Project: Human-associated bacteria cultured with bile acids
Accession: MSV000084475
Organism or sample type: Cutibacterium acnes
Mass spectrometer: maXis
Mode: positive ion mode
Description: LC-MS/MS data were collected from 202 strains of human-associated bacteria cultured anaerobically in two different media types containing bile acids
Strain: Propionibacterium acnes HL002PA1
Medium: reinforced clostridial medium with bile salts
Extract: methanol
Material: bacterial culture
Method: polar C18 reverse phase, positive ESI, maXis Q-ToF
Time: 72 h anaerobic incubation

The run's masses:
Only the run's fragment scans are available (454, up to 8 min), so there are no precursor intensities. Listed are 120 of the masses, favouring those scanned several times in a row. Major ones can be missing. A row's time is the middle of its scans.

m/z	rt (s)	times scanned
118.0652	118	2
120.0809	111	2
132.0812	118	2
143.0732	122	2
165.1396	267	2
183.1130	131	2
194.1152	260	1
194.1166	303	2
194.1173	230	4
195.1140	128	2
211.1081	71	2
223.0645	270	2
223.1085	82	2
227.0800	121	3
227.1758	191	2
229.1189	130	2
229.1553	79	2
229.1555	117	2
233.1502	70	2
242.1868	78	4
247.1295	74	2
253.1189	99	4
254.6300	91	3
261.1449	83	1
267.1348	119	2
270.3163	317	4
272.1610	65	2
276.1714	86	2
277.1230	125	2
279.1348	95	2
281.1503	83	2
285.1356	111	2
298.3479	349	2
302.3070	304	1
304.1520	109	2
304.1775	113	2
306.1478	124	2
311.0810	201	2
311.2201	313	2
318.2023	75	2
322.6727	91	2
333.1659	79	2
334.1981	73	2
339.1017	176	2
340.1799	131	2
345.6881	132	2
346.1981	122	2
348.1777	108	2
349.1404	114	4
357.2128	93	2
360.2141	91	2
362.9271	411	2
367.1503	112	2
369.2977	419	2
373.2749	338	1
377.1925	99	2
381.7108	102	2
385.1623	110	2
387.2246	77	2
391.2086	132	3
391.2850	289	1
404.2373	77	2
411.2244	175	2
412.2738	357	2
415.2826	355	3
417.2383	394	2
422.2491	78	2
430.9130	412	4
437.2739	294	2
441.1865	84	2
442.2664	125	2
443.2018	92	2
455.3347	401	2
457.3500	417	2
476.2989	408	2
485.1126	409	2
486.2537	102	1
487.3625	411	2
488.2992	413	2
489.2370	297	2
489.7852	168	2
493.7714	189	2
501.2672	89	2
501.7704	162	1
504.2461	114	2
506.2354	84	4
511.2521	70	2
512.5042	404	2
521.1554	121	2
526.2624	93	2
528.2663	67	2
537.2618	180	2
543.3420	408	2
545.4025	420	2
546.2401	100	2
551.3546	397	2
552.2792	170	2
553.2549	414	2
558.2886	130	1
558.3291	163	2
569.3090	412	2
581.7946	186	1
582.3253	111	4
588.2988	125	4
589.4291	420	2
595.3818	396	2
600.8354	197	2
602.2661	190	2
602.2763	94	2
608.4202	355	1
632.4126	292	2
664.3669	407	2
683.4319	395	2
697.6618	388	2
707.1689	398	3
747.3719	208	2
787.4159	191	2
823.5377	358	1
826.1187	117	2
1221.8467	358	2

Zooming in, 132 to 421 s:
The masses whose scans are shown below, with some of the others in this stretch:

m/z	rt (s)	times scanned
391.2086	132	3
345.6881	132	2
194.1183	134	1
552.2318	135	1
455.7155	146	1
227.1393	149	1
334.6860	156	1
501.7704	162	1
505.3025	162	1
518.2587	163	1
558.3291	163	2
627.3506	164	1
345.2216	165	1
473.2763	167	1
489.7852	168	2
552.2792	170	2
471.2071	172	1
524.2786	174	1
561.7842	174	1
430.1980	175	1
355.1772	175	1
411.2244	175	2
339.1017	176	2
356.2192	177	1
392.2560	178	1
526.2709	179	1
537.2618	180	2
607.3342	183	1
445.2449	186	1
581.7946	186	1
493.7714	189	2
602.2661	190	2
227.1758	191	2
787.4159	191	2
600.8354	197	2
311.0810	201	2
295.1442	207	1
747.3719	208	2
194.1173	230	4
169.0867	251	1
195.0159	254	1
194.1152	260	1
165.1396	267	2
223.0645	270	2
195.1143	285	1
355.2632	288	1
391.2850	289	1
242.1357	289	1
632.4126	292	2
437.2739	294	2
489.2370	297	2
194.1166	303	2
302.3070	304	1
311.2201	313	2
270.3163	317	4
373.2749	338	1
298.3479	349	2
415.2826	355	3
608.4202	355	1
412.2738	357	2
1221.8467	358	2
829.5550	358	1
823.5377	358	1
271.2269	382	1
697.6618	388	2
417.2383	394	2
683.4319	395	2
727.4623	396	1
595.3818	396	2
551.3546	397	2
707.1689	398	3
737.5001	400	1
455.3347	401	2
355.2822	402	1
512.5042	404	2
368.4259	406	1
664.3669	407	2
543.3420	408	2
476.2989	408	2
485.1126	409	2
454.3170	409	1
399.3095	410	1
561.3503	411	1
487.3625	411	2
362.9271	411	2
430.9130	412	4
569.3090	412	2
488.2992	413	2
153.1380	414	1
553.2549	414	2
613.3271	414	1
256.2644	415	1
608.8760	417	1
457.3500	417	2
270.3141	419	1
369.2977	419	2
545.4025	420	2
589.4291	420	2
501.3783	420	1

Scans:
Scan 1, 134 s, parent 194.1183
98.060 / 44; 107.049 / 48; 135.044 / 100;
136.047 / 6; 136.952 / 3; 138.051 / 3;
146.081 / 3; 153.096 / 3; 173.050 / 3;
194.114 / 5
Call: Ion formula C11H16NO2+; adduct and structure open. This scan alone may not settle the call.
Peak assignments:
135.044 C8H7O2+ (loss of C3H9N)
107.049 C7H7O+ (loss of C4H9NO)
98.060 C5H8NO+ (loss of C6H8O)

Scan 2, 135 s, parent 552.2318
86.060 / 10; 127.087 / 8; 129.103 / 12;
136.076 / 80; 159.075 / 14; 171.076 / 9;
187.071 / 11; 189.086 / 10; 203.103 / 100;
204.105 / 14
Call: [M+H]+ of C24H33N5O10; a weak lead is CC(NC(=O)C(N)CC(=O)O)C(=O)NC(Cc1ccc(O)cc1)C(=O)N1CCCC1C(=O)NC(CO)C(=O)O or something close to it. Likely class: Polypeptides.
Peak assignments:
203.103 C8H15N2O4+
189.086 C7H13N2O4+
187.071 C7H11N2O4+
171.076 C7H11N2O3+
136.076 C8H10NO+
129.103 C6H13N2O+
127.087 C6H11N2O+
86.060 C4H8NO+
Possible structures for C24H33N5O10 [M+H]+ (probability):
CC(NC(=O)C(N)CC(=O)O)C(=O)NC(Cc1ccc(O)cc1)C(=O)N1CCCC1C(=O)NC(CO)C(=O)O: 7%
NCC(=O)NC(CCC(=O)O)C(=O)NC(Cc1ccc(O)cc1)C(=O)N1CCCC1C(=O)NC(CO)C(=O)O (in silico): 3%
not listed: 90%

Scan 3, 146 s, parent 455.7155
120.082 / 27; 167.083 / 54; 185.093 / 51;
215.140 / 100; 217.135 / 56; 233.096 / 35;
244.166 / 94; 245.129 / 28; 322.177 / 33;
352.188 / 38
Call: Not annotated.

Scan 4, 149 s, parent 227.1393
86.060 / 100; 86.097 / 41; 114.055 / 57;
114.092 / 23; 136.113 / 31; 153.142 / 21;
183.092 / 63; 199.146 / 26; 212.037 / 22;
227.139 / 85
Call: [M+H]+ of C11H18N2O3; probably cyclo(L-Leu-L-4-Hyp), CC(C)CC1NC(=O)C2CC(O)CN2C1=O or a near isomer. Likely class: Carboxylic acids and derivatives.
Peak assignments:
227.139 C11H19N2O3+ precursor
136.113 C9H14N+ (loss of C2H5NO3)
114.092 C6H12NO+
114.055 C5H8NO2+
86.097 C5H12N+
86.060 C4H8NO+
Possible structures for C11H18N2O3 [M+H]+ (probability):
cyclo(L-Leu-L-4-Hyp), CC(C)CC1NC(=O)C2CC(O)CN2C1=O: 25%
CC(C)CC1NC(=O)C2C(O)CCN2C1=O: 13%
CCC(C)C1NC(=O)C2CC(O)CN2C1=O: 5%
not listed: 57%

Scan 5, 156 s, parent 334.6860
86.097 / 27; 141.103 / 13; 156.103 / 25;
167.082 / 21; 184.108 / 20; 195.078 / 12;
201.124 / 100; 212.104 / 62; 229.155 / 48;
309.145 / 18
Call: Fragments with one fitting formula: 86.097 C5H12N+. Commonly read as 86.097 (leucine or isoleucine immonium), though other structures fit.

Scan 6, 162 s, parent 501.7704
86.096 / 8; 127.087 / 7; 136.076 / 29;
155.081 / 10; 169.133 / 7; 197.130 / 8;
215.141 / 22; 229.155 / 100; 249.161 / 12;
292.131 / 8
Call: Fragments with one fitting formula: 136.076 C8H10NO+, 127.087 C6H11N2O+, 86.096 C5H12N+. Commonly read as 136.076 (tyrosine immonium), though other structures fit.

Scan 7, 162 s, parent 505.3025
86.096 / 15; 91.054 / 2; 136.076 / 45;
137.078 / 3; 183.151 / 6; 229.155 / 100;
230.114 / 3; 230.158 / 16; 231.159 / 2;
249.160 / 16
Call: [M+H]+ of C26H40N4O6; a weak lead is CCC(C)C(NC(=O)C1CCCN1C(=O)C(NC(=O)C(N)Cc1ccc(O)cc1)C(C)CC)C(=O)O or something close to it. Likely class: Polypeptides.
Peak assignments:
249.160 C14H21N2O2+
229.155 C11H21N2O3+
136.076 C8H10NO+
86.096 C5H12N+
Possible structures for C26H40N4O6 [M+H]+ (probability):
CCC(C)C(NC(=O)C1CCCN1C(=O)C(NC(=O)C(N)Cc1ccc(O)cc1)C(C)CC)C(=O)O: 38%
CCC(C)C(NC(=O)C1CCCN1C(=O)C(CC(C)C)NC(=O)C(N)Cc1ccc(O)cc1)C(=O)O (in silico): 3%
CCC(C)C(NC(=O)C(N)Cc1ccc(O)cc1)C(=O)N1CCCC1C(=O)NC(CC(C)C)C(=O)O (in silico): 3%
not listed: 56%

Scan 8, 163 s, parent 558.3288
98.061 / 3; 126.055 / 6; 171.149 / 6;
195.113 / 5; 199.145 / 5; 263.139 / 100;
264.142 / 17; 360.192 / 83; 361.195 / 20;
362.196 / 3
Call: [M+H]+ of C29H43N5O6; probably CC(C)C(N)C(=O)NC(C(=O)N1CCCC1C(=O)N1CCCC1C(=O)NC(Cc1ccccc1)C(=O)O)C(C)C or a near isomer. Likely class: Polypeptides.
Peak assignments:
360.192 C19H26N3O4+
263.139 C14H19N2O3+
199.145 C10H19N2O2+
195.113 C10H15N2O2+
171.149 C9H19N2O+
126.055 C6H8NO2+

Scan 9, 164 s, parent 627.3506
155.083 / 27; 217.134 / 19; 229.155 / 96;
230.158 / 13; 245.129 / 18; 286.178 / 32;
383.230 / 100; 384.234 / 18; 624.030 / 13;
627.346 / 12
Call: [M+H]+ of C32H46N6O7; probably Isoleucine, L-prolyl-phenylalanyl-prolylglycyl-prolyl-, CCC(C)C(NC(=O)C1CCCN1C(=O)CNC(=O)C1CCCN1C(=O)C(Cc1ccccc1)NC(=O)C1CCCN1)C(=O)O or a near isomer. Likely class: Polypeptides.
Peak assignments:
627.346 C32H47N6O7+ precursor
245.129 C14H17N2O2+
229.155 C11H21N2O3+
217.134 C13H17N2O+

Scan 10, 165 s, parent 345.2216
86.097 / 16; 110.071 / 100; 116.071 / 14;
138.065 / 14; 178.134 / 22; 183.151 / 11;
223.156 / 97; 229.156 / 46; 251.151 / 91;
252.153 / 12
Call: Likely magnesium adduct ion: MgC13H34N2O5Na+.

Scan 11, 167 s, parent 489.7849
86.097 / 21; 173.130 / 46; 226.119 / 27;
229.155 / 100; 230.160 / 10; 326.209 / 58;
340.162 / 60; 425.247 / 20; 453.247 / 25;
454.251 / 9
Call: Fragments with one fitting formula: 86.097 C5H12N+. Commonly read as 86.097 (leucine or isoleucine immonium), though other structures fit.

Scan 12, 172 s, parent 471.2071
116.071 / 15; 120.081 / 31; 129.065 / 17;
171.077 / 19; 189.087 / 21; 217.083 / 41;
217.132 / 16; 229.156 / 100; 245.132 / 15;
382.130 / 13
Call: Fragments with one fitting formula: 129.065 C5H9N2O2+, 120.081 C8H10N+, 116.071 C5H10NO2+. Commonly read as 120.081 (phenylalanine immonium), though other structures fit.

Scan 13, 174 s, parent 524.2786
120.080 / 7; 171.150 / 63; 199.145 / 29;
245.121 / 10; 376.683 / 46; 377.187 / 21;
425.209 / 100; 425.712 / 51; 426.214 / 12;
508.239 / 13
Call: Fragments with one fitting formula: 171.150 C9H19N2O+, 120.080 C8H10N+.

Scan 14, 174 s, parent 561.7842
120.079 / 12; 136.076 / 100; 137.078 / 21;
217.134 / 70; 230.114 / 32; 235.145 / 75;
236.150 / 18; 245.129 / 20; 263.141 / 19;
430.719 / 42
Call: Fragments with one fitting formula: 136.076 C8H10NO+. Commonly read as 136.076 (tyrosine immonium), though other structures fit.

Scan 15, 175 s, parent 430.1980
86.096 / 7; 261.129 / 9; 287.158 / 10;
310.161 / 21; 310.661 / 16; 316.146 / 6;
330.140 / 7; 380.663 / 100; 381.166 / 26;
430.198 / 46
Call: Fragments with one fitting formula: 86.096 C5H12N+.

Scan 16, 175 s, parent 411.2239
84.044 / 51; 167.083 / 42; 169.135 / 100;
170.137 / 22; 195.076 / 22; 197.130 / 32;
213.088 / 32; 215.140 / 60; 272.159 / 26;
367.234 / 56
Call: Best ion formula, uncertain: C19H31N4O6+. This scan alone may not settle the call.
Peak assignments:
367.234 C18H31N4O4+ (loss of CO2)
272.159 C12H22N3O4+
215.140 C10H19N2O3+
213.088 C9H13N2O4+
195.076 C9H11N2O3+
84.044 C4H6NO+

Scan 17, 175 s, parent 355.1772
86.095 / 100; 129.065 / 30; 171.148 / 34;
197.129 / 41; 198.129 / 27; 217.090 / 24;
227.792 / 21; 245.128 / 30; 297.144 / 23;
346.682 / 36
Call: Best ion formula, uncertain: C19H23N4O3+. This scan alone may not settle the call.

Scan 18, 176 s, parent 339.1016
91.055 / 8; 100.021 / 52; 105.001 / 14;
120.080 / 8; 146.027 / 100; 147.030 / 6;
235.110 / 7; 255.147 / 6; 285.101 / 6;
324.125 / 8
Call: Likely formula C15H18N2O5S ([M+H]+, ion C15H19N2O5S+). This scan alone may not settle the call.
Peak assignments:
146.027 C5H8NO2S+
120.080 C8H10N+
105.001 C3H5O2S+
100.021 C4H6NS+
91.055 C7H7+

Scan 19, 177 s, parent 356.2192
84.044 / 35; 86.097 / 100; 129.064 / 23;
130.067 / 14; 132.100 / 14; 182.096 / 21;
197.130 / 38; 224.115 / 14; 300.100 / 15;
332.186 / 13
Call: Best ion formula, uncertain: C17H30N3O5+. This scan alone may not settle the call.

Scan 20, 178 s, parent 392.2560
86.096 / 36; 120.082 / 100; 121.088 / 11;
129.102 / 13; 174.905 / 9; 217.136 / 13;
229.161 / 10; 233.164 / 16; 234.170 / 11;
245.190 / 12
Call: Likely formula C21H33N3O4 ([M+H]+, ion C21H34N3O4+).
Peak assignments:
245.190 C17H25O+
234.170 C11H24NO4+
233.164 C14H21N2O+
129.102 C6H13N2O+
120.082 C8H10N+
86.096 C5H12N+
Possible structures for C21H33N3O4 [M+H]+ (probability):
Phe-Ile-Leu, CCC(C)C(NC(=O)C(N)Cc1ccccc1)C(=O)NC(CC(C)C)C(=O)O: 19%
Leu-Phe-Leu, CC(C)CC(N)C(=O)NC(Cc1ccccc1)C(=O)NC(CC(C)C)C(=O)O: 10%
Phe-Leu-Leu, CC(C)CC(NC(=O)C(CC(C)C)NC(=O)C(N)Cc1ccccc1)C(=O)O: 7%
Phe-Leu-Ile, CCC(C)C(NC(=O)C(CC(C)C)NC(=O)C(N)Cc1ccccc1)C(=O)O: 7%
Phe-Ile-Ile, CCC(C)C(NC(=O)C(NC(=O)C(N)Cc1ccccc1)C(C)CC)C(=O)O: 6%
not listed: 51%

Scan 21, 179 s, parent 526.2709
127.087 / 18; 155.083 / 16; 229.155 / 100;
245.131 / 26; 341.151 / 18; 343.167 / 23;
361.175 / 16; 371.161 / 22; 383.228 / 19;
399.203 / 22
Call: Fragments with one fitting formula: 127.087 C6H11N2O+.

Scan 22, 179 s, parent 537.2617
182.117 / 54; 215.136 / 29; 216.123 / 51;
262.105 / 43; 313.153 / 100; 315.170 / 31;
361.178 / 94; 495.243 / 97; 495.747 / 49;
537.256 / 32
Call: Tentative formulas, best first: C27H41N2O7S+, score 0.10.

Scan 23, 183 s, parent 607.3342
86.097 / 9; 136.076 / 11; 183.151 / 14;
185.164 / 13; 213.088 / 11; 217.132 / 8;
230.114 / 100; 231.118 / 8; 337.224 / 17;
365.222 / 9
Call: Fragments with one fitting formula: 136.076 C8H10NO+, 86.097 C5H12N+.

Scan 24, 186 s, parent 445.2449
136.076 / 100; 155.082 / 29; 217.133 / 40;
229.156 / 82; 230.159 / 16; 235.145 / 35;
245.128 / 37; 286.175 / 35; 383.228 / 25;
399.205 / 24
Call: Tentative formulas, best first: C23H33N4O5+, score 0.17. Losses from the precursor: C2H6O to 399.205. Fragments with one fitting formula: 136.076 C8H10NO+. Commonly read as 136.076 (tyrosine immonium), though other structures fit.

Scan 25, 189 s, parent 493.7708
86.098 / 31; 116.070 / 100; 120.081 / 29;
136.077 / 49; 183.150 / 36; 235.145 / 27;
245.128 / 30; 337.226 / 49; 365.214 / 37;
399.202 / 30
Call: Fragments with one fitting formula: 120.081 C8H10N+, 116.070 C5H10NO2+. Commonly read as 120.081 (phenylalanine immonium), though other structures fit.

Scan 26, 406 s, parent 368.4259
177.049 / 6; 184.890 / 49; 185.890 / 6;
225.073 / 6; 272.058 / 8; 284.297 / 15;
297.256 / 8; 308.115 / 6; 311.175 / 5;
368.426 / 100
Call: Best ion formula, uncertain: C25H54N+.

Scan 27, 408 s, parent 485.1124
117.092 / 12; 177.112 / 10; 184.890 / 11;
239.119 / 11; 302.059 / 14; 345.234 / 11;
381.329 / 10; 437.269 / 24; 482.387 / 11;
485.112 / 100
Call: Ion formula C23H21F3N2NaO3S+; adduct and structure open. This ion alone may not settle the call.

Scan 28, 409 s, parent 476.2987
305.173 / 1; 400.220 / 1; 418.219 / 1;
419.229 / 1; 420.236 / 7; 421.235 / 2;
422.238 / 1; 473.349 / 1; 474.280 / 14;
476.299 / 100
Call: Best ion formula, uncertain: C25H43NNaO6+. This scan alone may not settle the call.

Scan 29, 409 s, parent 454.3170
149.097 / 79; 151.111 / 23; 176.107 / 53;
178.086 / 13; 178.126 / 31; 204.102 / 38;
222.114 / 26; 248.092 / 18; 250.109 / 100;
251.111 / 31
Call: Best ion formula, uncertain: C25H44NO6+. This ion alone may not settle the call.

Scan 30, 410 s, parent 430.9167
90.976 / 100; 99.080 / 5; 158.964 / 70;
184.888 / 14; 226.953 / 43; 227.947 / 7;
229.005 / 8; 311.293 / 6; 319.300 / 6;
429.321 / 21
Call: Likely salt cluster ion.

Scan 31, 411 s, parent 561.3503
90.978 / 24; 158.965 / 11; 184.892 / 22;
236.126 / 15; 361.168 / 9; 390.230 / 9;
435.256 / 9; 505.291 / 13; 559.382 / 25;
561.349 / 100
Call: Best ion formula, uncertain: C29H50N2NaO7+. This scan alone may not settle the call.

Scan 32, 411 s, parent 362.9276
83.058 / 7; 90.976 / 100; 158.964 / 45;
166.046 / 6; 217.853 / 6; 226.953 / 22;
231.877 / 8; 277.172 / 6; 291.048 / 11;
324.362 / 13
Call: Likely salt cluster ion.

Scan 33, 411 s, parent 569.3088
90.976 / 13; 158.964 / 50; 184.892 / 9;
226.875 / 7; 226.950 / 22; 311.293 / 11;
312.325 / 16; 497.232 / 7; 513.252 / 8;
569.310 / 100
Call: Best ion formula, uncertain: C31H46NaO8+. This scan alone may not settle the call.

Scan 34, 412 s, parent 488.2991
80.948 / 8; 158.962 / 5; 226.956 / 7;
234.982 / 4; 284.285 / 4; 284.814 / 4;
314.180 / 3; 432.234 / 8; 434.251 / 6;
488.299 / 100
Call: Best ion formula, uncertain: C26H43NNaO6+. This scan alone may not settle the call.

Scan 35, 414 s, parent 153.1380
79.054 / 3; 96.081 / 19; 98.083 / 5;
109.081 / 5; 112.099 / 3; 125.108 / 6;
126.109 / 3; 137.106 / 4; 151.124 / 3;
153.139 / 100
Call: Best ion formula, uncertain: C9H17N2+. This scan alone may not settle the call.
Peak assignments:
153.139 C9H17N2+ precursor
125.108 C7H13N2+ (loss of C2H4)
96.081 C6H10N+ (loss of C3H7N)
79.054 C6H7+ (loss of C3H10N2)

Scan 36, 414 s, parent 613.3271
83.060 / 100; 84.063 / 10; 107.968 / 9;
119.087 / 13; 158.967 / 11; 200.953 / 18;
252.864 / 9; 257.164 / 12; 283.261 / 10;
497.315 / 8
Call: Best ion formula, uncertain: C34H37N12+. This scan alone may not settle the call.
Peak assignments:
257.164 C14H19N5+•
83.060 C4H7N2+

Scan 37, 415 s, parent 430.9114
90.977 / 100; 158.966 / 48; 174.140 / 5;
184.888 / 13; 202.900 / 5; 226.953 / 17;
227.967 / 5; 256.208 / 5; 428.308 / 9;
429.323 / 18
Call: Likely salt cluster ion.

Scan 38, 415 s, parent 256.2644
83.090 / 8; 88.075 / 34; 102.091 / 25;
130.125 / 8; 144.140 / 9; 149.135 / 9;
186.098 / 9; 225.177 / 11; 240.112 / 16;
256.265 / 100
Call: Ion formula C16H34NO+; adduct and structure open. This scan alone may not settle the call.

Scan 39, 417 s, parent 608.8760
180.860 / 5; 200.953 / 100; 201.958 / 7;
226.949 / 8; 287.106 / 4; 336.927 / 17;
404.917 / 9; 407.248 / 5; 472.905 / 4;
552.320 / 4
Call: Likely inorganic or metal-containing ion. This scan alone may not settle the call.

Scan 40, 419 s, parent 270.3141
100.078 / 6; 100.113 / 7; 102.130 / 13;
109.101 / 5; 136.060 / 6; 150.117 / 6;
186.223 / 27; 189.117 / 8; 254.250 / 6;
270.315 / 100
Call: Ion formula C18H40N+; adduct and structure open. This scan alone may not settle the call.

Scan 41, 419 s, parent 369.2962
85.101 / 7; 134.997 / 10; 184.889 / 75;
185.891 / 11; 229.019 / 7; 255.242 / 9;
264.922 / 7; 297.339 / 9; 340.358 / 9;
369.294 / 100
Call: Fragments with one fitting formula: 85.101 C6H13+.

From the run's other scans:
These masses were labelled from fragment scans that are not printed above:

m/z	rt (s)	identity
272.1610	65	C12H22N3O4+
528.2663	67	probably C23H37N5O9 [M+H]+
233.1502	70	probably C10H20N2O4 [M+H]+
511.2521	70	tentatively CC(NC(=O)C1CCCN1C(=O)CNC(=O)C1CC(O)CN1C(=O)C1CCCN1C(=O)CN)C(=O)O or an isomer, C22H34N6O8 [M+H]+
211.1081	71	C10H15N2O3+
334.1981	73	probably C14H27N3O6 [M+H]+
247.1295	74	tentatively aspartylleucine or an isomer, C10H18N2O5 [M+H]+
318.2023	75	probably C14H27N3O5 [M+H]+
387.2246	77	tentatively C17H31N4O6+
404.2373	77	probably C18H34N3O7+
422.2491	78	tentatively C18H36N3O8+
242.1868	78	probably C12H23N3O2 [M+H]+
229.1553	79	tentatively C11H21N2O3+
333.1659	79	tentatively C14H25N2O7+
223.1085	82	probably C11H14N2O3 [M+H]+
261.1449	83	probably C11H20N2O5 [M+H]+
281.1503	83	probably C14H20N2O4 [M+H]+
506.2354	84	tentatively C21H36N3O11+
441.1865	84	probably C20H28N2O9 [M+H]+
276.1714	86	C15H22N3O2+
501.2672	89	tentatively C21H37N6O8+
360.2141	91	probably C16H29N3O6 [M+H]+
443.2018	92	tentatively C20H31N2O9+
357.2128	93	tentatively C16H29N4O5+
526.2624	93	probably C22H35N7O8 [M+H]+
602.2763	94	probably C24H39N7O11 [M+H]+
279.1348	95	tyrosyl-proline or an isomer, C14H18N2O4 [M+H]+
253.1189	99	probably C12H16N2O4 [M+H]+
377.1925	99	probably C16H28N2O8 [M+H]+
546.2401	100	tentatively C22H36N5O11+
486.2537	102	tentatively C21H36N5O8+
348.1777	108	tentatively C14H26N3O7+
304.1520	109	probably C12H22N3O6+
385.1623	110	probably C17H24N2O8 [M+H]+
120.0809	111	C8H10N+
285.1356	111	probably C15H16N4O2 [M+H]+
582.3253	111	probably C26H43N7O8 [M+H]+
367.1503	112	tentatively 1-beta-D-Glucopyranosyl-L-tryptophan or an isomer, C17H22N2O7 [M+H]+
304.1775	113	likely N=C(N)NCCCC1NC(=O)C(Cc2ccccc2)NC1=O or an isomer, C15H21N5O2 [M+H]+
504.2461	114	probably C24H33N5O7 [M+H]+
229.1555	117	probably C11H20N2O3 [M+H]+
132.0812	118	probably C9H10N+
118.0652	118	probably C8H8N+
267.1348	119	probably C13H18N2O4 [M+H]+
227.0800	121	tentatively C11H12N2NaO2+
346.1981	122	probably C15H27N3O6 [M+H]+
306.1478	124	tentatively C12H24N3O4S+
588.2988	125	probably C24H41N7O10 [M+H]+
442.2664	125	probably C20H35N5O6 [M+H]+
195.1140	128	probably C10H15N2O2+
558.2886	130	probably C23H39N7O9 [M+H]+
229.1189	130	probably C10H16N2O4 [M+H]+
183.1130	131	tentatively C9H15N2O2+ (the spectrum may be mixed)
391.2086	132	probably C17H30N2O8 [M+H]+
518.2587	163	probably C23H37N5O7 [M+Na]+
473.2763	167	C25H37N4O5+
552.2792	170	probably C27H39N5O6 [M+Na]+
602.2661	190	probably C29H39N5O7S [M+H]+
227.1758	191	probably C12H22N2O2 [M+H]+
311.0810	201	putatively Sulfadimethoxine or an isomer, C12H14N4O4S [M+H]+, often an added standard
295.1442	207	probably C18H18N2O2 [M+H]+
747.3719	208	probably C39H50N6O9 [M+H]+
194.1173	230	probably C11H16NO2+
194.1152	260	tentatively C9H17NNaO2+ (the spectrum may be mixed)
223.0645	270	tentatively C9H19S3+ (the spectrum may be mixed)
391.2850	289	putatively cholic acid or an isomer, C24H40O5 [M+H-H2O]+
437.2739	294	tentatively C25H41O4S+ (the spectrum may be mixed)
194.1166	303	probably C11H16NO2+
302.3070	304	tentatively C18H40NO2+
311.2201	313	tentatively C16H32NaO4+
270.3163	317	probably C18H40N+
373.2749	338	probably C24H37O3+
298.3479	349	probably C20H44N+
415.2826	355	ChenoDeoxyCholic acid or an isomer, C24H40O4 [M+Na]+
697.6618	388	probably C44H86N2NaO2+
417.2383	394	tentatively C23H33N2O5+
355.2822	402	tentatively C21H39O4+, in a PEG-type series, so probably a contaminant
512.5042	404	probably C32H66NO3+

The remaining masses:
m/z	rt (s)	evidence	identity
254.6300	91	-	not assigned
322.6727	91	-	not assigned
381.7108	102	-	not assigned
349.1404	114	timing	probably [M+H-H2O]+ of the molecule that gives 367.1503 (tentatively 1-beta-D-Glucopyranosyl-L-tryptophan or an isomer)
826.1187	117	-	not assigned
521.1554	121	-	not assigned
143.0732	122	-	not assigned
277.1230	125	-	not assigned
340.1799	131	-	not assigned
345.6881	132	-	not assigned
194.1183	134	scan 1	probably C11H16NO2+
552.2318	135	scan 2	tentatively CC(NC(=O)C(N)CC(=O)O)C(=O)NC(Cc1ccc(O)cc1)C(=O)N1CCCC1C(=O)NC(CO)C(=O)O or an isomer, C24H33N5O10 [M+H]+
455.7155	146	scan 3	not assigned
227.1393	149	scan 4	likely cyclo(L-Leu-L-4-Hyp) or an isomer, C11H18N2O3 [M+H]+
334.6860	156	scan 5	not assigned
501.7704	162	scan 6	not assigned
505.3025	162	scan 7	tentatively CCC(C)C(NC(=O)C1CCCN1C(=O)C(NC(=O)C(N)Cc1ccc(O)cc1)C(C)CC)C(=O)O or an isomer, C26H40N4O6 [M+H]+
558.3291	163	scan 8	likely CC(C)C(N)C(=O)NC(C(=O)N1CCCC1C(=O)N1CCCC1C(=O)NC(Cc1ccccc1)C(=O)O)C(C)C or an isomer, C29H43N5O6 [M+H]+
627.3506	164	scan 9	likely Isoleucine, L-prolyl-phenylalanyl-prolylglycyl-prolyl- or an isomer, C32H46N6O7 [M+H]+
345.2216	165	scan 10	probably a magnesium adduct ion
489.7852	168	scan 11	not assigned
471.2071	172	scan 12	not assigned
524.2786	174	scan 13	not assigned
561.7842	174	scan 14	not assigned
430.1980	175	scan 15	not assigned
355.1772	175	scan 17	tentatively C19H23N4O3+
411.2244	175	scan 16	tentatively C19H31N4O6+
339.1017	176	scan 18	probably C15H18N2O5S [M+H]+
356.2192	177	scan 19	tentatively C17H30N3O5+
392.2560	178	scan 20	probably C21H33N3O4 [M+H]+
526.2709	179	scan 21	not assigned
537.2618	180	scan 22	not assigned
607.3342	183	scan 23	not assigned
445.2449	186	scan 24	not assigned
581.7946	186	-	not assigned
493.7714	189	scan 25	not assigned
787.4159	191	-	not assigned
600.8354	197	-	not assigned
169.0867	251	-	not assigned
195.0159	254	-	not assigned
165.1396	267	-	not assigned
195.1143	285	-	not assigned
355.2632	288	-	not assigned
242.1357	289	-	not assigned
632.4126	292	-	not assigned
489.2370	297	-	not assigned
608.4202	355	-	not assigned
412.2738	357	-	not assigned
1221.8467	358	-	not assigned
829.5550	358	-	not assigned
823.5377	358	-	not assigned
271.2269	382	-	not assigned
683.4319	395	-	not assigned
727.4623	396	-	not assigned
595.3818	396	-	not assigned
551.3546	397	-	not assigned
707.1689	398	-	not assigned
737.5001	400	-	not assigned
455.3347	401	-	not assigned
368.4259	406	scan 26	tentatively C25H54N+
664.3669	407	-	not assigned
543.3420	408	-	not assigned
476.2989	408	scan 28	tentatively C25H43NNaO6+
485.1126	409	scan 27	probably C23H21F3N2NaO3S+
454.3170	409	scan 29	tentatively C25H44NO6+
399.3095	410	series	likely a PEG-type polymer or detergent, one of a series 44.026 Da apart in neutral mass
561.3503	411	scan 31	tentatively C29H50N2NaO7+
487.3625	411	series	likely a PEG-type polymer or detergent, one of a series 44.026 Da apart in neutral mass
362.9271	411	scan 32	probably a salt cluster ion
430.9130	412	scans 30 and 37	probably a salt cluster ion
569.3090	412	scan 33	tentatively C31H46NaO8+
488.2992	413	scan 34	tentatively C26H43NNaO6+
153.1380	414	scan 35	tentatively C9H17N2+
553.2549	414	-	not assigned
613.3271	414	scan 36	tentatively C34H37N12+
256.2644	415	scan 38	probably C16H34NO+
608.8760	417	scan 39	probably an inorganic or metal-containing ion
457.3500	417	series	likely a PEG-type polymer or detergent, one of a series 44.026 Da apart in neutral mass
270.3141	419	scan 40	probably C18H40N+
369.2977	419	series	likely a PEG-type polymer or detergent, one of a series 44.026 Da apart in neutral mass
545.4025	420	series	likely a PEG-type polymer or detergent, one of a series 44.026 Da apart in neutral mass
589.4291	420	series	likely a PEG-type polymer or detergent, one of a series 44.026 Da apart in neutral mass
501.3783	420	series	likely a PEG-type polymer or detergent, one of a series 44.026 Da apart in neutral mass

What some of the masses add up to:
- At 112 s, 2 masses probably come from one molecule, tentatively 1-beta-D-Glucopyranosyl-L-tryptophan or an isomer (C17H22N2O7): 367.1503 [M+H]+ and 349.1404 [M+H-H2O]+.